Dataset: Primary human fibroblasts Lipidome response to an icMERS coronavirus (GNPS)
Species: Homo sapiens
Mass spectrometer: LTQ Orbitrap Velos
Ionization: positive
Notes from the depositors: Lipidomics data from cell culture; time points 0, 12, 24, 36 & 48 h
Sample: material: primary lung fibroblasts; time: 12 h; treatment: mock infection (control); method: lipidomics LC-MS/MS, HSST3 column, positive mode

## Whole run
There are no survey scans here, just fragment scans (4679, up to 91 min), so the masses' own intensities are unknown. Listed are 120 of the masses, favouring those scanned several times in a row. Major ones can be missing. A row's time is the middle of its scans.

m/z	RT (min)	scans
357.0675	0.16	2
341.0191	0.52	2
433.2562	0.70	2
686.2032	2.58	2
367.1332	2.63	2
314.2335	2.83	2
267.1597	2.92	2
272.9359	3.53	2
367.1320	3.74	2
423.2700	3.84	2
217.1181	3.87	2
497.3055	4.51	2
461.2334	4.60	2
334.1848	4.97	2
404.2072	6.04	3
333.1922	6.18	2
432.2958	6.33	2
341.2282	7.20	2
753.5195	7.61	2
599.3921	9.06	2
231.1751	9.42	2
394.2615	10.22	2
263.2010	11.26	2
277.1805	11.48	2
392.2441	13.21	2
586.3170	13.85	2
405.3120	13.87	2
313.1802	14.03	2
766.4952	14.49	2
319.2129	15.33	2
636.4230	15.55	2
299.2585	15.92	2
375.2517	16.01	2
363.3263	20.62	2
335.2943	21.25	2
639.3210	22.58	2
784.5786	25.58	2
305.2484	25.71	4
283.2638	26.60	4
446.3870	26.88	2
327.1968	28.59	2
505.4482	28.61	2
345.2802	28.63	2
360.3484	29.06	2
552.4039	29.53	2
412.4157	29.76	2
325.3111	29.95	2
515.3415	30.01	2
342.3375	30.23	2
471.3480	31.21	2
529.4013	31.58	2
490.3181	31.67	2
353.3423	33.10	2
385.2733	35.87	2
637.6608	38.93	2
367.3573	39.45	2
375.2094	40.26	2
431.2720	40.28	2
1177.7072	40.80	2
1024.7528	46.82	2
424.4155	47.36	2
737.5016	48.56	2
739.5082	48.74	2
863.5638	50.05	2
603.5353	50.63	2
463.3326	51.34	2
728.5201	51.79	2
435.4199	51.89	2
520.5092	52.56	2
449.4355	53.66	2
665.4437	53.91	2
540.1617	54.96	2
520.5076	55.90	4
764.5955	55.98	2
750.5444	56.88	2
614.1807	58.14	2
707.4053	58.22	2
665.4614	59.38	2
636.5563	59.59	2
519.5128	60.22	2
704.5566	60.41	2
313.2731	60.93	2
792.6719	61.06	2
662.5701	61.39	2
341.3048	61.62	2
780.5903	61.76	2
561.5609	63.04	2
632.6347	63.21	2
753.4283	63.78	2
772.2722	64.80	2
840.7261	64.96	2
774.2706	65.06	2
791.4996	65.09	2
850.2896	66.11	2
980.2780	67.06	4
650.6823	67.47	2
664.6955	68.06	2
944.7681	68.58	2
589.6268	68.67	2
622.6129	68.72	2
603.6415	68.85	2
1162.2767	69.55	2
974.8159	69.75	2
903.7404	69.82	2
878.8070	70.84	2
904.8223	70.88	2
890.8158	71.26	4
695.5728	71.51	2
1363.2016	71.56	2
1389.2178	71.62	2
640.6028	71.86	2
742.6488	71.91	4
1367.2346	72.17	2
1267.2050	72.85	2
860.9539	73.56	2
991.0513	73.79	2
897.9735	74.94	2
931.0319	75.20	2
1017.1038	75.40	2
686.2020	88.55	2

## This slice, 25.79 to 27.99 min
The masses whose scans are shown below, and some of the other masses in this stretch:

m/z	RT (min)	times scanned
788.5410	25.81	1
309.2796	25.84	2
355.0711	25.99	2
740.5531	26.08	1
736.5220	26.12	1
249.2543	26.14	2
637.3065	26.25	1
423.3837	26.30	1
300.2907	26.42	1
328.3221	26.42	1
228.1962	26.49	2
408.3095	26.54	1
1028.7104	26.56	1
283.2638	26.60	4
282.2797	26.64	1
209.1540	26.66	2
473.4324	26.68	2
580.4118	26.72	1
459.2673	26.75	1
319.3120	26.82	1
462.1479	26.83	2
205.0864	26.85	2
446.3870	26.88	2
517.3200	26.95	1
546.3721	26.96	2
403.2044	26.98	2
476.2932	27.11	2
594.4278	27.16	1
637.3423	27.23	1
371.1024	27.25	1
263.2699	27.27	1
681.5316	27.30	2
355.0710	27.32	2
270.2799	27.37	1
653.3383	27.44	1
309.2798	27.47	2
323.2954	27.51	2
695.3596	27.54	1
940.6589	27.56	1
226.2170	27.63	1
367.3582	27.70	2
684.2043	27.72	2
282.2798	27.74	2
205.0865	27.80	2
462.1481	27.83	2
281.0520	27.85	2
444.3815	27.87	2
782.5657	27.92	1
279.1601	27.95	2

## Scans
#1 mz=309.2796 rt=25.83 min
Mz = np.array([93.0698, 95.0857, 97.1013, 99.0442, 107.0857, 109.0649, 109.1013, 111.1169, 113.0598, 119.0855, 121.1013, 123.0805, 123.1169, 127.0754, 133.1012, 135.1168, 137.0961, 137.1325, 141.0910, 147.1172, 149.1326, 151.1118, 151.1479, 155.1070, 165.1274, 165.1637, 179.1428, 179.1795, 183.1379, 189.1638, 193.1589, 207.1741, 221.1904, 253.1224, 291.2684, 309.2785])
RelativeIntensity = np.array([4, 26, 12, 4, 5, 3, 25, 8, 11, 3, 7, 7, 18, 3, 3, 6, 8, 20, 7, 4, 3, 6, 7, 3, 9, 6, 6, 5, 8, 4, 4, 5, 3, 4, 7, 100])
Assigned ions: 137.1325 C10H17+, 123.1169 C9H15+, 109.1013 C8H13+, 95.0857 C7H11+. Ion formula C20H37O2+; adduct and structure open. Estimated probability 1.00.

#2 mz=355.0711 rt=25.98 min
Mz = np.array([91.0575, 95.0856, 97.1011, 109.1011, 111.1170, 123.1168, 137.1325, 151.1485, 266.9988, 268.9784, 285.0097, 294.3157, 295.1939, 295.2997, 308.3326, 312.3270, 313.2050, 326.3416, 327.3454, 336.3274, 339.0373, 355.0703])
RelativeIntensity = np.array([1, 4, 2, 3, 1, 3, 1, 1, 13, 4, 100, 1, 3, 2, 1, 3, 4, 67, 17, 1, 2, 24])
Reads as siloxane background ion. Estimated probability 0.95.

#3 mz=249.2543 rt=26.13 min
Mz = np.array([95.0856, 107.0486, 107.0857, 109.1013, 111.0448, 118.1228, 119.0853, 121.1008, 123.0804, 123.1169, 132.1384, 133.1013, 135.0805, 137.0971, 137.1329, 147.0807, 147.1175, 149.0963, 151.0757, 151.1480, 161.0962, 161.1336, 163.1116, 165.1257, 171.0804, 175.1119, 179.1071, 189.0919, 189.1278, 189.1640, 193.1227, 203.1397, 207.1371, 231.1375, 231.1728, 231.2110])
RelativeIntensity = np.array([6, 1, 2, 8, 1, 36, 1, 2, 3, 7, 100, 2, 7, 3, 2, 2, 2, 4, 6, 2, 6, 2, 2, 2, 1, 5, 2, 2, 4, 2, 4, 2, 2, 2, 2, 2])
By mass alone: 132.1384 C7H18NO+, 118.1228 C6H16NO+. Formula: undetermined. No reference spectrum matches.

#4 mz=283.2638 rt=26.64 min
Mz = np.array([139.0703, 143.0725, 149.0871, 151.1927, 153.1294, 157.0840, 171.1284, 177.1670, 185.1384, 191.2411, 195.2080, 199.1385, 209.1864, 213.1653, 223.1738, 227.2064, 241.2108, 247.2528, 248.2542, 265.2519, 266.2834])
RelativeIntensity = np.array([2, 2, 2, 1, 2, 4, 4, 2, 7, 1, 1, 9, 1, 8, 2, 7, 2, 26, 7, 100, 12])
Mass differences fit H2O to 265.2519. Tentatively the lipid FA 18:1 (C18H34O2, [M+H]+). Estimated probability 0.60.

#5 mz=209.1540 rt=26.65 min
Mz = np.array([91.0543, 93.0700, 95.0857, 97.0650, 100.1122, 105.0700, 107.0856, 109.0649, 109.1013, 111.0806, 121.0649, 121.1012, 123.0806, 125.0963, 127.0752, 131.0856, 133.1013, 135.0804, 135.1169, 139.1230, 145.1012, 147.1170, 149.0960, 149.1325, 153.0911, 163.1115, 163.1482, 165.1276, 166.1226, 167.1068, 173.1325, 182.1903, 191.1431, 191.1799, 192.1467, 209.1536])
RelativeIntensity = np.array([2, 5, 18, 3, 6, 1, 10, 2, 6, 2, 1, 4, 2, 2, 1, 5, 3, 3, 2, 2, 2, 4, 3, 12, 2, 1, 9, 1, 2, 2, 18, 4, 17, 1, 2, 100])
Mass differences fit H2O to 191.1431, 2 H2O to 173.1325, CH2O2 to 163.1482, C2H4O2 to 149.1325. Peaks explained: 191.1431 C13H19O+, 173.1325 C13H17+, 163.1482 C12H19+, 149.1325 C11H17+, 107.0856 C8H11+, 95.0857 C7H11+. Ion C13H21O2+, likely [M+H]+ of C13H20O2; structure open. Estimated probability 0.75.

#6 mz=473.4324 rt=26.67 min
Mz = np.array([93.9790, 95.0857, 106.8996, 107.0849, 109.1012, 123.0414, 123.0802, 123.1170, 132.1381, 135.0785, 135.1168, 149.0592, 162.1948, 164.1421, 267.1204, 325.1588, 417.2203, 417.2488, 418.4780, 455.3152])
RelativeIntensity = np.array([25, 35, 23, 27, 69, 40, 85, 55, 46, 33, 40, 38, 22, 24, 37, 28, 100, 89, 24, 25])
By mass alone: 135.1168 C10H15+, 132.1381 C7H18NO+, 123.1170 C9H15+, 109.1012 C8H13+, 95.0857 C7H11+. Formula: undetermined. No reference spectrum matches.

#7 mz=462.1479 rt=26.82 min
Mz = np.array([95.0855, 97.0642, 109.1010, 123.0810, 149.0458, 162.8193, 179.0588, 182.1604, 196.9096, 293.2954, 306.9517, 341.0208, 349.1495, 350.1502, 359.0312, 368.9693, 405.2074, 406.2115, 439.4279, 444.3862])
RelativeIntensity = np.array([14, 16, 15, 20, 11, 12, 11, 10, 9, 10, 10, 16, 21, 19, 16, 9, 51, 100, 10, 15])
By mass alone: 123.0810 C8H11O+, 109.1010 C8H13+, 95.0855 C7H11+. Formula: undetermined. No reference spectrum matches.

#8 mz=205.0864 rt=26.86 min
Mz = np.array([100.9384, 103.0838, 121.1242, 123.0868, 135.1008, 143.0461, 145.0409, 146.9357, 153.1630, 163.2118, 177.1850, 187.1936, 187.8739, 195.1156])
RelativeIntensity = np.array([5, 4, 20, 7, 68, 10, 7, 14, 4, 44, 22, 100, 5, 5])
Ion formula C12H13O3+; adduct and structure open. A better scan would help confirm this. Much of the strong signal is not assigned to this ion.

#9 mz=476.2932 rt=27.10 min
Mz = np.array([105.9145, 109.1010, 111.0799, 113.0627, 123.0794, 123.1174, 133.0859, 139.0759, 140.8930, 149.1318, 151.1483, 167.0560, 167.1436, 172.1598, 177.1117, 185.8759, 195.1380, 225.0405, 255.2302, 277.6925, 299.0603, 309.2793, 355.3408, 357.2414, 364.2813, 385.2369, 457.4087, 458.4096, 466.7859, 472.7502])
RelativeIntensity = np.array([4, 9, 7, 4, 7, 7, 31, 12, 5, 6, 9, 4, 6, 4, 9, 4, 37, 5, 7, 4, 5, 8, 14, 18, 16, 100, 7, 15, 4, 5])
By mass alone: 167.1436 C11H19O+, 151.1483 C11H19+, 149.1318 C11H17+, 123.1174 C9H15+, 109.1010 C8H13+. Formula: undetermined. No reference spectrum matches.

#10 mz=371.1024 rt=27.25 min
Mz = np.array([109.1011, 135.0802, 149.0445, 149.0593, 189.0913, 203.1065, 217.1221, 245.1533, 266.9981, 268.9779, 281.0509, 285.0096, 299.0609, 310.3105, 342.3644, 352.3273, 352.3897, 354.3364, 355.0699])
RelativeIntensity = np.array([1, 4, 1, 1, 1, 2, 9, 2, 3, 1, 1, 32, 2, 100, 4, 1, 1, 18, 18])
Reads as siloxane background ion. Estimated probability 0.95.

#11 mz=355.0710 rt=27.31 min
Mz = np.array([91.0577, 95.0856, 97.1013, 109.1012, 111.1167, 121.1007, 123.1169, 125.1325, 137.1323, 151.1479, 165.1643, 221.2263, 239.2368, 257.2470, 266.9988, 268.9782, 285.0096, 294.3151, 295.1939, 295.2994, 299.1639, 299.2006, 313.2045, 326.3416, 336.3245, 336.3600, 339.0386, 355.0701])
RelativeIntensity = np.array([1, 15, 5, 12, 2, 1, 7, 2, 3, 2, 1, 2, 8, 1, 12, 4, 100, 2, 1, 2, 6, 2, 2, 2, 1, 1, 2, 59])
Reads as siloxane background ion. Estimated probability 0.95.

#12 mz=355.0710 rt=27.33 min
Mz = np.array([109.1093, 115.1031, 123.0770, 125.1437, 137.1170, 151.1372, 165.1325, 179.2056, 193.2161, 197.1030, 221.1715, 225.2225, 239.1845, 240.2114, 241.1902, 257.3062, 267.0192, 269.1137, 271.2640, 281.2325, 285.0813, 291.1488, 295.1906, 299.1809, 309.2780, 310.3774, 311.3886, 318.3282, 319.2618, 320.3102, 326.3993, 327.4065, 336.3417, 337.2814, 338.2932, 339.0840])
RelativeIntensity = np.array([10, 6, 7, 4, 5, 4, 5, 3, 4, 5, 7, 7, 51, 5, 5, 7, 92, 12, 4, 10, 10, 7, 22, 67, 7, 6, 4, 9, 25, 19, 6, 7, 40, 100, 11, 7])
Reads as siloxane background ion. A better scan would help confirm this. Estimated probability 0.93.

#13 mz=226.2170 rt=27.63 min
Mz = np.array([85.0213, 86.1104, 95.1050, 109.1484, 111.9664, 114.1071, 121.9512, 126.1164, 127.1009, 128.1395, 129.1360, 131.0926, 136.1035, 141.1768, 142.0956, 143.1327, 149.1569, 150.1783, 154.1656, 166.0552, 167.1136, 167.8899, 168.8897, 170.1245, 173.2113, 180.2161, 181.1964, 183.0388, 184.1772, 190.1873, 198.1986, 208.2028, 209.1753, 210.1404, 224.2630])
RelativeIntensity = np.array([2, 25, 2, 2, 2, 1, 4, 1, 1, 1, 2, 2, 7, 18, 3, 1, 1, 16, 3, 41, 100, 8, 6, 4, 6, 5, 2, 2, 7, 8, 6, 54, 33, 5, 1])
Tentative composition C14H28NO+. Much of the strong signal is not assigned to this ion.

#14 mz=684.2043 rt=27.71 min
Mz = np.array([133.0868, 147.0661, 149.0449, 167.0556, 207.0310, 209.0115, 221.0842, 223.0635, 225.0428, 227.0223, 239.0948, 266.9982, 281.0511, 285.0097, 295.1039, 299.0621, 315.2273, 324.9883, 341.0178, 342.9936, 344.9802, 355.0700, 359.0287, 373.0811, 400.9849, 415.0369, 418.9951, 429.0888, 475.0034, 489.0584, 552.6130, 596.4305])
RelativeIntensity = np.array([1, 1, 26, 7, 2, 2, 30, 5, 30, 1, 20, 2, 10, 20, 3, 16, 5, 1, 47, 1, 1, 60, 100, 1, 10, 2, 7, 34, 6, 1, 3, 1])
Reads as siloxane background ion. Estimated probability 0.95.

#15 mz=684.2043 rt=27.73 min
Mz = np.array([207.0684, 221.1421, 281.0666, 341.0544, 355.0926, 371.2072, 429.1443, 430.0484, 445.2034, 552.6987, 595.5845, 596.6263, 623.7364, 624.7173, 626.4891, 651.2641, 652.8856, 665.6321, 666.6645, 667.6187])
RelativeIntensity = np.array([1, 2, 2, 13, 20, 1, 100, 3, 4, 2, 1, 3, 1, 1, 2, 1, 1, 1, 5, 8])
Reads as siloxane background ion. A better scan would help confirm this. Estimated probability 0.93.

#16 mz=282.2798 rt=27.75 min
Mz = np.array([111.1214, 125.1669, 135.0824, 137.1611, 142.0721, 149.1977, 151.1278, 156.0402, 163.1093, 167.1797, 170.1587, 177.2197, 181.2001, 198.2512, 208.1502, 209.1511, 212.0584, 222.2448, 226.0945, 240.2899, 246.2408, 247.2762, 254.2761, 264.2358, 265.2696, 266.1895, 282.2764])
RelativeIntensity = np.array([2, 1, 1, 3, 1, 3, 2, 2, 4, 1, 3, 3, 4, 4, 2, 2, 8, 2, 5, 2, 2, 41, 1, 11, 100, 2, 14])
Tentative composition C18H36NO+. Much of the strong signal is not assigned to this ion.

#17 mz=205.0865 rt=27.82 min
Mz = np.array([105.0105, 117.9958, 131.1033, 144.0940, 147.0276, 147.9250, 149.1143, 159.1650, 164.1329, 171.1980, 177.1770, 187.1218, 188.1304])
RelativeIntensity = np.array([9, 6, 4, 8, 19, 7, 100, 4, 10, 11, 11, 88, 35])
Ion formula C12H13O3+; adduct and structure open. A better scan would help confirm this. Much of the strong signal is not assigned to this ion.

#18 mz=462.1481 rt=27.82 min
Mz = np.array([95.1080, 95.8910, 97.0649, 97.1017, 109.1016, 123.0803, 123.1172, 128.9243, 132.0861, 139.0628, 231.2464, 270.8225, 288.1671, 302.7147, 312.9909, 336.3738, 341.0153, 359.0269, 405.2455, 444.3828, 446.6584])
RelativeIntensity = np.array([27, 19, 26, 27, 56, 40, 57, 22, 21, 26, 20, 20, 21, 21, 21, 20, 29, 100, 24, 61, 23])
By mass alone: 123.1172 C9H15+, 109.1016 C8H13+, 97.1017 C7H13+. Formula: undetermined. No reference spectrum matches.

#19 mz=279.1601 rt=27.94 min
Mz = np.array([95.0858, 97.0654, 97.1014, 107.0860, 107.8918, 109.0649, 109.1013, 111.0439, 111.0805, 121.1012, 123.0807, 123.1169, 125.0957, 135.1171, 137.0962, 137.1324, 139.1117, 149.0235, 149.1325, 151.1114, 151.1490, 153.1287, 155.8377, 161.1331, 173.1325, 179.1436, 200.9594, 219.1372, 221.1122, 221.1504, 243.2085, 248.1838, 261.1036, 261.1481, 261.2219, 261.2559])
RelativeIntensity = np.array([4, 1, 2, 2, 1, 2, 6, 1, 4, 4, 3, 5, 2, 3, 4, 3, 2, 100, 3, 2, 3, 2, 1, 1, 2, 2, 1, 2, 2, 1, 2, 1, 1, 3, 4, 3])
Fragment formulas: 149.0235 C8H5O3+, 123.1169 C9H15+, 109.1013 C8H13+. Ion C16H23O4+, likely [M+H]+ of C16H22O4; structure open. Estimated probability 0.94. Class: Benzene and substituted derivatives.

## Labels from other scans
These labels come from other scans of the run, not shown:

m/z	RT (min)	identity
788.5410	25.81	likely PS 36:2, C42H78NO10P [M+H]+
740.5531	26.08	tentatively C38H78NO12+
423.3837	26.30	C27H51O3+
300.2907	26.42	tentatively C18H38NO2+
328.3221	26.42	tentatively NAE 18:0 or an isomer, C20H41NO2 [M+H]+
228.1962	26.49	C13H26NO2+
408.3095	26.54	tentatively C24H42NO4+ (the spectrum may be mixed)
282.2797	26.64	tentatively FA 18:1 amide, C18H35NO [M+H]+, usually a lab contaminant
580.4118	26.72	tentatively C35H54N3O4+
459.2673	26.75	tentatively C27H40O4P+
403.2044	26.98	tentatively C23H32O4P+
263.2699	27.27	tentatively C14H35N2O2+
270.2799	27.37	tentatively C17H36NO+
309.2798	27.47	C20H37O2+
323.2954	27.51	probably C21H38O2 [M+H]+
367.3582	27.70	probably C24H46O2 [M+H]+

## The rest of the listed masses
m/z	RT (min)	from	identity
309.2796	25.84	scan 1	C20H37O2+
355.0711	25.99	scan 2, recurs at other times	probably a siloxane background ion (perhaps background, or a peak's tail)
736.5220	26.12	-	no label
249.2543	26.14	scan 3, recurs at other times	no label (perhaps background, or a peak's tail)
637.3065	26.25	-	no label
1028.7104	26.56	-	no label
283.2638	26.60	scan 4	tentatively FA 18:1, C18H34O2 [M+H]+
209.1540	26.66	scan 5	probably C13H20O2 [M+H]+
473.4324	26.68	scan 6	no label
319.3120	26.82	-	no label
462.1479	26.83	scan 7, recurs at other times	no label (perhaps background, or a peak's tail)
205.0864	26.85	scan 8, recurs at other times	probably C12H13O3+ (the spectrum may be mixed) (perhaps background, or a peak's tail)
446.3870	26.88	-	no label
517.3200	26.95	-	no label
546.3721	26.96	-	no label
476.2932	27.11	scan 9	no label
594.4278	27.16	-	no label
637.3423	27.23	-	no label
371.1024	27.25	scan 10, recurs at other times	probably a siloxane background ion (perhaps background, or a peak's tail)
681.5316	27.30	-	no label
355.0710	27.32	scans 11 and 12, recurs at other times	probably a siloxane background ion (perhaps background, or a peak's tail)
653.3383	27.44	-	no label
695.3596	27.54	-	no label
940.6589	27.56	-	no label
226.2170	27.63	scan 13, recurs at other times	tentatively C14H28NO+ (the spectrum may be mixed) (perhaps background, or a peak's tail)
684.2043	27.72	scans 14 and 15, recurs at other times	probably a siloxane background ion (perhaps background, or a peak's tail)
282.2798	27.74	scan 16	tentatively C18H36NO+ (the spectrum may be mixed)
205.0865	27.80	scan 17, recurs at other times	probably C12H13O3+ (the spectrum may be mixed) (perhaps background, or a peak's tail)
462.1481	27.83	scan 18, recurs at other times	no label (perhaps background, or a peak's tail)
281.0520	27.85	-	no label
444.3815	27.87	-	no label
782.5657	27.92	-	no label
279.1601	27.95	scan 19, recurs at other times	probably C16H22O4 [M+H]+ (perhaps background, or a peak's tail)